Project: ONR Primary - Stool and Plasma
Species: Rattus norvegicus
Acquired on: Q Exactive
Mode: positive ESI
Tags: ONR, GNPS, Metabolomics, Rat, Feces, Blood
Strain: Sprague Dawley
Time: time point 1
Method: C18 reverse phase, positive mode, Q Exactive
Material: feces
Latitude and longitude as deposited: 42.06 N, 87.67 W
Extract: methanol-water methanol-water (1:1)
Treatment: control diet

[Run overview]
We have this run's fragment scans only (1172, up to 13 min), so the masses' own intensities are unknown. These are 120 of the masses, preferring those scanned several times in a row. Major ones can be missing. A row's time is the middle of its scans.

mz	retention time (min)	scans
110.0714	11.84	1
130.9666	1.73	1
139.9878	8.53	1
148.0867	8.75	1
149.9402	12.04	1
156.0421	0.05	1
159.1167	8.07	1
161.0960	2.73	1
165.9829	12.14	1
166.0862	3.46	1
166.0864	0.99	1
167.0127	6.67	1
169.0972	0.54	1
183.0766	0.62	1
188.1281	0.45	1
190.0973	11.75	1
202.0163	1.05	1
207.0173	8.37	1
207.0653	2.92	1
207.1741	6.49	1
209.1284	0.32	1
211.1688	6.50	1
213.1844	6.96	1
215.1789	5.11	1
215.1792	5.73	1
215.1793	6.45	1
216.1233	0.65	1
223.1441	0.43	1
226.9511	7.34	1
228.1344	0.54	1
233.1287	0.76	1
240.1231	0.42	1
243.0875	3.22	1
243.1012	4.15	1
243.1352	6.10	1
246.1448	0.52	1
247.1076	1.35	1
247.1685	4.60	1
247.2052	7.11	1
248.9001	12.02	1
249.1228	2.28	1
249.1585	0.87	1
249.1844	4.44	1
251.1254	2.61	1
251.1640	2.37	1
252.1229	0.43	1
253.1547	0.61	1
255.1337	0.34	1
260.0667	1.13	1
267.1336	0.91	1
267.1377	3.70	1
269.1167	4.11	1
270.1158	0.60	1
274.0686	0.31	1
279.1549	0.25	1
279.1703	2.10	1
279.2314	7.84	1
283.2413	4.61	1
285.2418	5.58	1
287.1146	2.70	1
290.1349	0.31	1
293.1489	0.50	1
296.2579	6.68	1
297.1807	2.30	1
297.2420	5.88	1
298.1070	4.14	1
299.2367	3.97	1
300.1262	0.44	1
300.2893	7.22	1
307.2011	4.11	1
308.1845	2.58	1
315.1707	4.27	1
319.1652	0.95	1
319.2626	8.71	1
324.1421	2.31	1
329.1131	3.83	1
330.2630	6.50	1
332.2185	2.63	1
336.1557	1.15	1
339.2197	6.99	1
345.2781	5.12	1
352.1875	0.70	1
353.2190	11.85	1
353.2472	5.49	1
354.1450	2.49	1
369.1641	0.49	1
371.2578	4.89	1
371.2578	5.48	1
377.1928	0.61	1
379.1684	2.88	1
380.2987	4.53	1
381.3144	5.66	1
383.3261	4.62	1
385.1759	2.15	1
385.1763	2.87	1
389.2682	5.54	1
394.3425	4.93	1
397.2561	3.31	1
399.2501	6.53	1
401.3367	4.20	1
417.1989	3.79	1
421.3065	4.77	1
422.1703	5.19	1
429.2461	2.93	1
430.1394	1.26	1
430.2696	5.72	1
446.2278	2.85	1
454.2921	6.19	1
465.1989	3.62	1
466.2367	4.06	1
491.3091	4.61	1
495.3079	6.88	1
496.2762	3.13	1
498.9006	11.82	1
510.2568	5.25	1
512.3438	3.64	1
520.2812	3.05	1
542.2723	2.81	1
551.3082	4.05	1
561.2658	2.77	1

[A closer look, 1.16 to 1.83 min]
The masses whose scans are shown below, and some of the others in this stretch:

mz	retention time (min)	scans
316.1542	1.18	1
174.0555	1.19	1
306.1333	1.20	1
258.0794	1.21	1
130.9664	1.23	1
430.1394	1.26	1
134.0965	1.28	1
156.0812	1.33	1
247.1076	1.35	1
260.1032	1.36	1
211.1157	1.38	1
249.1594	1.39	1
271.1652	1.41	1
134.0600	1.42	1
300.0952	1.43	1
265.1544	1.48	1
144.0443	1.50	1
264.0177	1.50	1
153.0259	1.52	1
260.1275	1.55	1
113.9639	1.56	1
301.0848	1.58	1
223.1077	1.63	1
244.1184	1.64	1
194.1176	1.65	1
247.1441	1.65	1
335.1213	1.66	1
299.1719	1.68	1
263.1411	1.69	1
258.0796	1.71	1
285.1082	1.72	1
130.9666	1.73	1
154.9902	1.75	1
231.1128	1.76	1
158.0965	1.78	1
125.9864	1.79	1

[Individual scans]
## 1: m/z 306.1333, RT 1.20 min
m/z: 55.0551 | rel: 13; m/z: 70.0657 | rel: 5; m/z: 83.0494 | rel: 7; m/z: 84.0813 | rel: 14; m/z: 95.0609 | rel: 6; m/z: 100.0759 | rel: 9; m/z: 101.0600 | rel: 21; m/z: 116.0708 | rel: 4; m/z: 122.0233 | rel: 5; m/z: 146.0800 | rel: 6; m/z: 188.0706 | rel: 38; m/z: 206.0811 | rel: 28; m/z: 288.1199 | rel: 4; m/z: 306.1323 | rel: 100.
Best ion formula, uncertain: C16H20NO5+. (p = 0.70).
Peak assignments: 55.0551 C4H7+; 70.0657 C4H8N+; 83.0494 C5H7O+; 84.0813 C5H10N+; 100.0759 C5H10NO+; 101.0600 C5H9O2+; 116.0708 C5H10NO2+; 122.0233 C6H4NO2+; 188.0706 C11H10NO2+; 206.0811 C11H12NO3+; 306.1323 C16H20NO5+ (precursor)

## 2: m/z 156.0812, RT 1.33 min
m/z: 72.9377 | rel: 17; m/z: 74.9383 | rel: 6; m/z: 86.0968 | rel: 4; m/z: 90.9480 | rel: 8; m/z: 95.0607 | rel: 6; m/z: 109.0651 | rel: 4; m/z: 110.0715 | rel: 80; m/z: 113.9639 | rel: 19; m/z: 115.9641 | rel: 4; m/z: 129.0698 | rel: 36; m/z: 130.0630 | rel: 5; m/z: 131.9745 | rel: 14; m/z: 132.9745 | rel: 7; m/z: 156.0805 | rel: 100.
Best ion formula, uncertain: C11H10N+.

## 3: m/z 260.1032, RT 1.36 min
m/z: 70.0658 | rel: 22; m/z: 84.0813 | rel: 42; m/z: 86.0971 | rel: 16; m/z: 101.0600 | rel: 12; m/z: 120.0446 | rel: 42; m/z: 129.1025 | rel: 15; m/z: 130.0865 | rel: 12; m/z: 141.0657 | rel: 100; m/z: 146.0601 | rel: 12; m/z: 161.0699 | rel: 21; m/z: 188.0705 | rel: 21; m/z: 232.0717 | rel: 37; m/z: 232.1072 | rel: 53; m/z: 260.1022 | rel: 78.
Precursor loses C2H4 to 232.0717. Fragments with one fitting formula: 141.0657 C6H9N2O2+, 130.0865 C6H12NO2+, 101.0600 C5H9O2+, 84.0813 C5H10N+, 70.0658 C4H8N+. Possible markers: 84.0813 (lysine or pipecolate immonium), 70.0658 (proline immonium).

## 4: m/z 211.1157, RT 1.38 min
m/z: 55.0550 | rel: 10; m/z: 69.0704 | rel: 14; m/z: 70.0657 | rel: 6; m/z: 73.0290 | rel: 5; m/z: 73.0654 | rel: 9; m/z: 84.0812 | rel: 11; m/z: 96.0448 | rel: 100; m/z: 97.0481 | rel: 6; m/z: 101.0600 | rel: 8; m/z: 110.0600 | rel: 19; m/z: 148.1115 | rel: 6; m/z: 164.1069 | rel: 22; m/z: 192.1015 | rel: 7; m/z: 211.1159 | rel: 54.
Best ion formula, uncertain: C11H16NO3+. What was isolated is the M+1 isotope of that ion. (p = 0.88)

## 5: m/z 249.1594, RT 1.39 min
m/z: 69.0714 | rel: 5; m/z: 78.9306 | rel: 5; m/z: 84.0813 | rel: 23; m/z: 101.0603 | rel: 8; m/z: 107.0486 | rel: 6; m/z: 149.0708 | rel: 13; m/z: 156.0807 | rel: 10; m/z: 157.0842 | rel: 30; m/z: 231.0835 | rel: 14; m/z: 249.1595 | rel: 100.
Best ion formula, uncertain: C14H21N2O2+. Another ion of the same compound would help confirm this. (p = 0.82).
Peak assignments: 84.0813 C5H10N+; 101.0603 C5H9O2+; 107.0486 C7H7O+; 149.0708 C8H9N2O+; 156.0807 C11H10N+; 249.1595 C14H21N2O2+ (precursor)

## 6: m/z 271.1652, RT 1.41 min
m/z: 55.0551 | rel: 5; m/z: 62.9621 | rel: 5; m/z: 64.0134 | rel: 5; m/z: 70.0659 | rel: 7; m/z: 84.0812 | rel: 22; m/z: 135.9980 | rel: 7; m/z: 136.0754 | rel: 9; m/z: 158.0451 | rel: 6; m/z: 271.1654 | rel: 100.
Best ion formula, uncertain: C13H23N2O4+. This scan alone may not settle the call. (p = 0.72).
Peak assignments: 55.0551 C4H7+; 70.0659 C4H8N+; 84.0812 C5H10N+; 136.0754 C8H10NO+; 158.0451 C6H8NO4+; 271.1654 C13H23N2O4+ (precursor)

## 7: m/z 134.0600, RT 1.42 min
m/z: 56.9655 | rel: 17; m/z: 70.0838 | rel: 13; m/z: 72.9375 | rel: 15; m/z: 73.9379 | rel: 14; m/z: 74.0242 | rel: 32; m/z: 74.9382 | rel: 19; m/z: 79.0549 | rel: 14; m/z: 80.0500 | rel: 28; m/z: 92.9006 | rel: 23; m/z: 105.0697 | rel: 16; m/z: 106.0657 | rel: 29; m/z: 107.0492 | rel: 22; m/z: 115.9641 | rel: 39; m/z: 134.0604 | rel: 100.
C8H8NO+; most likely C8H7NO as [M+H]+. No structure assigned.

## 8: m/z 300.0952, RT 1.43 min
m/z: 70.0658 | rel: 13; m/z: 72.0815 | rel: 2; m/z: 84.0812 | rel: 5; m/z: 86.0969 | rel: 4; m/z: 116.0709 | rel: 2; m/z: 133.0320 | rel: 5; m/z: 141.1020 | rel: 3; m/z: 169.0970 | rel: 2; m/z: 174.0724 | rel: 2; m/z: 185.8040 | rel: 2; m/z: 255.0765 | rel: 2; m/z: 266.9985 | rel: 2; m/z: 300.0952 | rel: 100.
Fragments with one fitting formula: 116.0709 C5H10NO2+, 86.0969 C5H12N+, 84.0812 C5H10N+, 72.0815 C4H10N+, 70.0658 C4H8N+. Possible markers: 86.0969 (leucine or isoleucine immonium), 84.0812 (lysine or pipecolate immonium), 70.0658 (proline immonium).

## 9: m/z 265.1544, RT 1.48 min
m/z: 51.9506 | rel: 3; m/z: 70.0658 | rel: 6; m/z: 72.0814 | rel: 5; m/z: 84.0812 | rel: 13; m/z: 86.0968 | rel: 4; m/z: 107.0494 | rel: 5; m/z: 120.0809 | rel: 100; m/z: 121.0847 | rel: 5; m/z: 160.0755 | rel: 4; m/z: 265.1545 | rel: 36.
[M+H]+ of Phenylalanylvaline (C14H20N2O3); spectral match. CC(C)C(NC(=O)C(N)Cc1ccccc1)C(=O)O. Class: Organic acids and derivatives > Carboxylic acids and derivatives.
Peak assignments: 70.0658 C4H8N+; 72.0814 C4H10N+ valine immonium; 84.0812 C5H10N+; 86.0968 C5H12N+; 120.0809 C8H10N+ phenylalanine immonium; 265.1545 C14H21N2O3+ (precursor)

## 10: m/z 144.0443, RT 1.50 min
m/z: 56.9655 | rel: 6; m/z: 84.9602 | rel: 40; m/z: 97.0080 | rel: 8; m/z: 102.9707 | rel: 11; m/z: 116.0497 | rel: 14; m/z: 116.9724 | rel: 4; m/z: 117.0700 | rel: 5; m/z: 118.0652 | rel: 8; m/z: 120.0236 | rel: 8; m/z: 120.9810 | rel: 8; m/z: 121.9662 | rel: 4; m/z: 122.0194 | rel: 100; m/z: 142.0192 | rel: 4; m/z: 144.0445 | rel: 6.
Best ion formula, uncertain: C9H6NO+. This scan alone may not settle the call.

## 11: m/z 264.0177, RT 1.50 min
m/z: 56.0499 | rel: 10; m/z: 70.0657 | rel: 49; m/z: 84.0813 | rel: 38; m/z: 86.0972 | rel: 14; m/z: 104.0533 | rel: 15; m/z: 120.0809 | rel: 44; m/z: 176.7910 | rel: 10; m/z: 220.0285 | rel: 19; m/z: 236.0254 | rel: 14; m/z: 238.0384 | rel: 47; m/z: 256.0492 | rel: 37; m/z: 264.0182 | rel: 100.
Precursor loses CO2 to 220.0285. Fragments with one fitting formula: 70.0657 C4H8N+, 56.0499 C3H6N+. Possible markers: 70.0657 (proline immonium).

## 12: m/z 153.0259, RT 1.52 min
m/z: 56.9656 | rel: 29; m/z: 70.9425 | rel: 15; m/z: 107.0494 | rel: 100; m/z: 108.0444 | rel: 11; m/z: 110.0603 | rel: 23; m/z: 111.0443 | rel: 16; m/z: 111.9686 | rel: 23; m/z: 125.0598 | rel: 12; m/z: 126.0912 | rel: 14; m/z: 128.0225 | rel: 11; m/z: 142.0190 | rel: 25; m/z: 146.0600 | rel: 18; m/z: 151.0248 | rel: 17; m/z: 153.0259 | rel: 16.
Fragments with one fitting formula: 108.0444 C6H6NO+, 107.0494 C7H7O+.

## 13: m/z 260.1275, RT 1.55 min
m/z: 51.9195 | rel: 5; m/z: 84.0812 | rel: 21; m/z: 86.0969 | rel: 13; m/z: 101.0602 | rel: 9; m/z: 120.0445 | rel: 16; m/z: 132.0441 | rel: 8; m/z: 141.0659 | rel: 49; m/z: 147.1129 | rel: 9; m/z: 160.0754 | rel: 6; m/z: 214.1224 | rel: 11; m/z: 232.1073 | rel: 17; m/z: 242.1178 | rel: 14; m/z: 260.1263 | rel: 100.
Precursor loses H2O to 242.1178, CH2O2 to 214.1224. Fragments with one fitting formula: 101.0602 C5H9O2+, 86.0969 C5H12N+, 84.0812 C5H10N+. Possible markers: 86.0969 (leucine or isoleucine immonium), 84.0812 (lysine or pipecolate immonium).

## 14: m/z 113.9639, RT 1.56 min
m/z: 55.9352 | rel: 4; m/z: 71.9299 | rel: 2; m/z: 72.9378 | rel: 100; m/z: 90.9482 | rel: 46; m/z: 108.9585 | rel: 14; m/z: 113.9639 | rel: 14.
Reads as iron adduct ion (FeC2H4NO+). (p = 0.97)

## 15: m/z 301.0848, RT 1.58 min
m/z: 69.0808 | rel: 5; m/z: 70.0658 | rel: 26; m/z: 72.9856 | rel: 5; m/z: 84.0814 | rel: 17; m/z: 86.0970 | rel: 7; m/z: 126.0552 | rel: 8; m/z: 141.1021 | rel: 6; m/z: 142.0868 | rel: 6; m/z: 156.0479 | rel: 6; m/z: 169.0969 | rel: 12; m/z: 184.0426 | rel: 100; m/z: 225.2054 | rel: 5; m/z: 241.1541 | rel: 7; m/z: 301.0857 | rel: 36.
Best ion formula, uncertain: C12H17N2O5S+. (p = 0.79).
Peak assignments: 70.0658 C4H8N+; 84.0814 C5H10N+; 86.0970 C5H12N+; 126.0552 C6H8NO2+; 141.1021 C7H13N2O+; 142.0868 C7H12NO2+; 156.0479 C7H10NOS+; 169.0969 C8H13N2O2+; 184.0426 C8H10NO2S+; 301.0857 C12H17N2O5S+ (precursor)

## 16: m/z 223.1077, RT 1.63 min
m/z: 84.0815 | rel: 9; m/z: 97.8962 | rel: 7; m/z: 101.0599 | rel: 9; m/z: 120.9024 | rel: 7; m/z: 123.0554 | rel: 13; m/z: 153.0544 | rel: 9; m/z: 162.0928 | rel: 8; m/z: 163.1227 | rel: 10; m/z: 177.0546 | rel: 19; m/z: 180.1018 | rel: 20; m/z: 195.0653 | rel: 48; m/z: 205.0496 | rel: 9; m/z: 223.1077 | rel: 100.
Best ion formula, uncertain: C11H15N2O3+. (p = 0.76).
Peak assignments: 84.0815 C5H10N+; 101.0599 C5H9O2+; 123.0554 C6H7N2O+; 153.0544 C8H9O3+; 177.0546 C10H9O3+; 180.1018 C10H14NO2+; 223.1077 C11H15N2O3+ (precursor)

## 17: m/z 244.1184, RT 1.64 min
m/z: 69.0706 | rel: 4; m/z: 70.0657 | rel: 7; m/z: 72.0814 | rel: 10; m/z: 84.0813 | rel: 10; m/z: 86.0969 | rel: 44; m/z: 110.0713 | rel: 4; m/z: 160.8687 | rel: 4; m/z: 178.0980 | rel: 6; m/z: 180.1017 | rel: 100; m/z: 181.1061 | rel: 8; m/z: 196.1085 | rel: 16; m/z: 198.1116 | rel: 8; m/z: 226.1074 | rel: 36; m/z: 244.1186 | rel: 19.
C11H18NO5+; most likely C11H17NO5 as [M+H]+. No structure assigned. (p = 0.77).
Peak assignments: 70.0657 C4H8N+; 72.0814 C4H10N+; 84.0813 C5H10N+; 86.0969 C5H12N+; 180.1017 C10H14NO2+; 226.1074 C11H16NO4+; 244.1186 C11H18NO5+ (precursor)

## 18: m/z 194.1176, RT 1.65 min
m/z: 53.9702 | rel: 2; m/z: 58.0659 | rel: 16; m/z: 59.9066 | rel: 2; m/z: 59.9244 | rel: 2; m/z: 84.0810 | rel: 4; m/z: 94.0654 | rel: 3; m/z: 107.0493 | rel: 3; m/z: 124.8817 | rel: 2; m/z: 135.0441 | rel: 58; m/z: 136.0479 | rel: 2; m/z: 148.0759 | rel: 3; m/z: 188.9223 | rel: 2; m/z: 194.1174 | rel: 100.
Tentatively (4-carboxyphenyl)methyl-trimethylazanium, C[N+](C)(C)Cc1ccc(C(=O)O)cc1 (C11H16NO2, [M]+). (p = 0.56).
Possible structures for C11H16NO2 [M]+ (probability): (4-carboxyphenyl)methyl-trimethylazanium, C[N+](C)(C)Cc1ccc(C(=O)O)cc1, p=56%; (3-carboxyphenyl)methyl-trimethylazanium, C[N+](C)(C)Cc1cccc(C(=O)O)c1, p=6%; something else, p=38%
Peak assignments: 58.0659 C3H8N+; 84.0810 C5H10N+; 94.0654 C6H8N+; 107.0493 C7H7O+; 135.0441 C8H7O2+; 148.0759 C9H10NO+; 194.1174 C11H16NO2+ (precursor)

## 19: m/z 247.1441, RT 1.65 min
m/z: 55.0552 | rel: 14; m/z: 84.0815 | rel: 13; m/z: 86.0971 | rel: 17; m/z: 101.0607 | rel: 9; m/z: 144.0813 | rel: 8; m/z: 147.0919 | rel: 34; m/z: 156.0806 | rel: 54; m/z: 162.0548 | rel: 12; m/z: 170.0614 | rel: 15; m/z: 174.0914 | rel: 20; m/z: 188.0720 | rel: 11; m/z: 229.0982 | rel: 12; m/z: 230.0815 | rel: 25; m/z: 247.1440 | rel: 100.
Best ion formula, uncertain: C14H19N2O2+. (p = 0.76).
Peak assignments: 55.0552 C4H7+; 84.0815 C5H10N+; 86.0971 C5H12N+; 101.0607 C5H9O2+; 144.0813 C10H10N+; 147.0919 C9H11N2+; 156.0806 C11H10N+; 162.0548 C9H8NO2+; 174.0914 C11H12NO+; 247.1440 C14H19N2O2+ (precursor)

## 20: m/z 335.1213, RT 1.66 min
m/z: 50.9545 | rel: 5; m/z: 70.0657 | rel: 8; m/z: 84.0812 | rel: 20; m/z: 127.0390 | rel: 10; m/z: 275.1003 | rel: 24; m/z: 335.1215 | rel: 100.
Best ion formula, uncertain: C14H20N2NaO6+. Another ion of the same compound would help confirm this. (p = 0.58).
Peak assignments: 70.0657 C4H8N+; 84.0812 C5H10N+; 127.0390 C6H7O3+; 275.1003 C12H16N2NaO4+; 335.1215 C14H20N2NaO6+ (precursor)

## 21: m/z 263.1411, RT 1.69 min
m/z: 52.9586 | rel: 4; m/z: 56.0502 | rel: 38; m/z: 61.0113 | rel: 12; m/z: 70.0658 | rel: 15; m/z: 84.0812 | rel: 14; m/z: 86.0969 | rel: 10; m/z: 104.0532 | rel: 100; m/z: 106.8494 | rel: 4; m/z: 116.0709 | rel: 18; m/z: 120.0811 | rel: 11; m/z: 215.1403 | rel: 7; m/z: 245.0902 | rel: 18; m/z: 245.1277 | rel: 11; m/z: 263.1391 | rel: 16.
C11H23N2O3S+; most likely C11H22N2O3S as [M+H]+. No structure assigned. (p = 0.94). Class: Carboxylic acids and derivatives.
Peak assignments: 56.0502 C3H6N+; 61.0113 C2H5S+; 70.0658 C4H8N+; 84.0812 C5H10N+; 86.0969 C5H12N+; 104.0532 C4H10NS+; 116.0709 C5H10NO2+; 120.0811 C8H10N+; 215.1403 C10H19N2O3+

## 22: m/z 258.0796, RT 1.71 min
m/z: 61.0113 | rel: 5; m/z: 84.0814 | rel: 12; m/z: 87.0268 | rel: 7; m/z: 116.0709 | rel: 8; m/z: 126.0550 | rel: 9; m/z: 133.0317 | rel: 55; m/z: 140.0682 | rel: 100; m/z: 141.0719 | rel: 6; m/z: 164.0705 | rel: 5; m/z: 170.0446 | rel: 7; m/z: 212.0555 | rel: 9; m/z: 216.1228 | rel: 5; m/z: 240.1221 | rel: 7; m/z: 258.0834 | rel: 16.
Fragments with one fitting formula: 126.0550 C6H8NO2+, 116.0709 C5H10NO2+, 84.0814 C5H10N+.

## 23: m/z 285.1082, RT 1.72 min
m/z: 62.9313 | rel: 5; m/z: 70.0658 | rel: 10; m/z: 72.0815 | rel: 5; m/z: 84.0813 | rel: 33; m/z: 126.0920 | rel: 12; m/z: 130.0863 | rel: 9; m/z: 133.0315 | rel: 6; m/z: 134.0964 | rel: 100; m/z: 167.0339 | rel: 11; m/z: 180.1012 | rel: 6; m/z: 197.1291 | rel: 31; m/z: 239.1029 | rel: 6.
Formula candidates: C12H17N2O6+, score 0.79. The first would be C12H16N2O6 as [M+H]+. Assuming C12H17N2O6+: assigned ions: 239.1029 C11H15N2O4+, 197.1291 C10H17N2O2+, 167.0339 C8H7O4+, 134.0964 C9H12N+, 130.0863 C6H12NO2+, 126.0920 C7H12NO+, 84.0813 C5H10N+, 72.0815 C4H10N+, 70.0658 C4H8N+.

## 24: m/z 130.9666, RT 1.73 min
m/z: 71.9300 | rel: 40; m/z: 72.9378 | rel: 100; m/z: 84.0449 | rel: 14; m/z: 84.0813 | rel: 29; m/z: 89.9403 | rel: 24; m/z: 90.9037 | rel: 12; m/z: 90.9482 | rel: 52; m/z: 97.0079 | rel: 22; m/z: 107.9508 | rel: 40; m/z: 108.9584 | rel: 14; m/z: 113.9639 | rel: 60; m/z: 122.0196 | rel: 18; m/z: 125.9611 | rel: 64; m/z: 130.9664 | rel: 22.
Reads as inorganic or metal-containing ion. (p = 0.80)

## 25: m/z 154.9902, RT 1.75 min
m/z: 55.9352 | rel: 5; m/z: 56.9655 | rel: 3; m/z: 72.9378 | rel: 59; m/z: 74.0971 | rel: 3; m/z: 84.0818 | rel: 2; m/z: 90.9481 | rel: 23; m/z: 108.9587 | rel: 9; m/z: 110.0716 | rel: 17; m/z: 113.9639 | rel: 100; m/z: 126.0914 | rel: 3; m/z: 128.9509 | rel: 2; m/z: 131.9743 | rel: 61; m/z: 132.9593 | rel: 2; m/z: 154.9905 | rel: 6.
Reads as inorganic or metal-containing ion. (p = 0.80)

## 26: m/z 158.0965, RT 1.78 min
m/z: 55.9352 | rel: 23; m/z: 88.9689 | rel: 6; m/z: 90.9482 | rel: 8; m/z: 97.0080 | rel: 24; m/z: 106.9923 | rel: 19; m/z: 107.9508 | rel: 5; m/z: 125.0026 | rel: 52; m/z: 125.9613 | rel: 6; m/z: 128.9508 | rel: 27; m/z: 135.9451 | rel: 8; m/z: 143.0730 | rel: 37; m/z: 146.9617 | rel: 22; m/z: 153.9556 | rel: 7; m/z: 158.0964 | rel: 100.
Ion formula C11H12N+; adduct and structure open. Possibly formed in the source. Some main peaks are unassigned, so the spectrum may be mixed.

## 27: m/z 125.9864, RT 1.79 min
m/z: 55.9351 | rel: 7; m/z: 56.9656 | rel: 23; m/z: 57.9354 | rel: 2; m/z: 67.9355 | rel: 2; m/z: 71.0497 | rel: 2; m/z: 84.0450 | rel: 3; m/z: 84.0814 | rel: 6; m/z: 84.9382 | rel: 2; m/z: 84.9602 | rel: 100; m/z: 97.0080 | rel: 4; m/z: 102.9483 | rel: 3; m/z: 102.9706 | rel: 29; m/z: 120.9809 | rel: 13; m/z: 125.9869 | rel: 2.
Reads as calcium adduct ion (CaC3H4NO2+). (p = 0.65)

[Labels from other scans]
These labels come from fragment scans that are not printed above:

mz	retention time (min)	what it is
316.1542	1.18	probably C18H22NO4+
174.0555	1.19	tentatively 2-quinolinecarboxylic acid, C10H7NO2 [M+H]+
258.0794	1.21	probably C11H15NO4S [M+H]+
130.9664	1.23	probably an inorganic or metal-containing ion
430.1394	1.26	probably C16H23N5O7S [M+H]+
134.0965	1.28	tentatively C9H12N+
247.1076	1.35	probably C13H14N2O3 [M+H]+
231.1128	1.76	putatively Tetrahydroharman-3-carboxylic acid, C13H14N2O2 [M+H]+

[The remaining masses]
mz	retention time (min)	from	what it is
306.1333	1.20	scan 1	tentatively C16H20NO5+
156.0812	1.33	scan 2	tentatively C11H10N+
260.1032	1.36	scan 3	not assigned
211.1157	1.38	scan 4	perhaps an isotope peak of C11H16NO3+
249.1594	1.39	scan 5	tentatively C14H21N2O2+
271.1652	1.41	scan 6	tentatively C13H23N2O4+
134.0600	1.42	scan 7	probably C8H7NO [M+H]+
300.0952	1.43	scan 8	not assigned
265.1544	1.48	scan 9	putatively Phenylalanylvaline, C14H20N2O3 [M+H]+
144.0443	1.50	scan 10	tentatively C9H6NO+
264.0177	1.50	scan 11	not assigned
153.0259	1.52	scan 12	not assigned
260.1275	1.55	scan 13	not assigned
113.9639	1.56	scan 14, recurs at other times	probably an iron adduct ion (perhaps background, or a peak's tail)
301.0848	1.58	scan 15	tentatively C12H17N2O5S+
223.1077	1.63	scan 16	tentatively C11H15N2O3+
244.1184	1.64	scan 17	probably C11H17NO5 [M+H]+
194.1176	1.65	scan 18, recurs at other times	tentatively (4-carboxyphenyl)methyl-trimethylazanium, C11H16NO2 [M]+, usually a lab contaminant (perhaps background, or a peak's tail)
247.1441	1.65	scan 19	tentatively C14H19N2O2+
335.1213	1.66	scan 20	tentatively C14H20N2NaO6+
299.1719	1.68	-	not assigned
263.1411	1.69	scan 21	probably C11H22N2O3S [M+H]+
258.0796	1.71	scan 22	not assigned
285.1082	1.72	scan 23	not assigned
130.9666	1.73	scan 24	probably an inorganic or metal-containing ion
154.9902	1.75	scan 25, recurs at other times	probably an inorganic or metal-containing ion (perhaps background, or a peak's tail)
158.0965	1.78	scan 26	probably C11H12N+ (the spectrum may be mixed)
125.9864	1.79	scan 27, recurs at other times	probably a calcium adduct ion (perhaps background, or a peak's tail)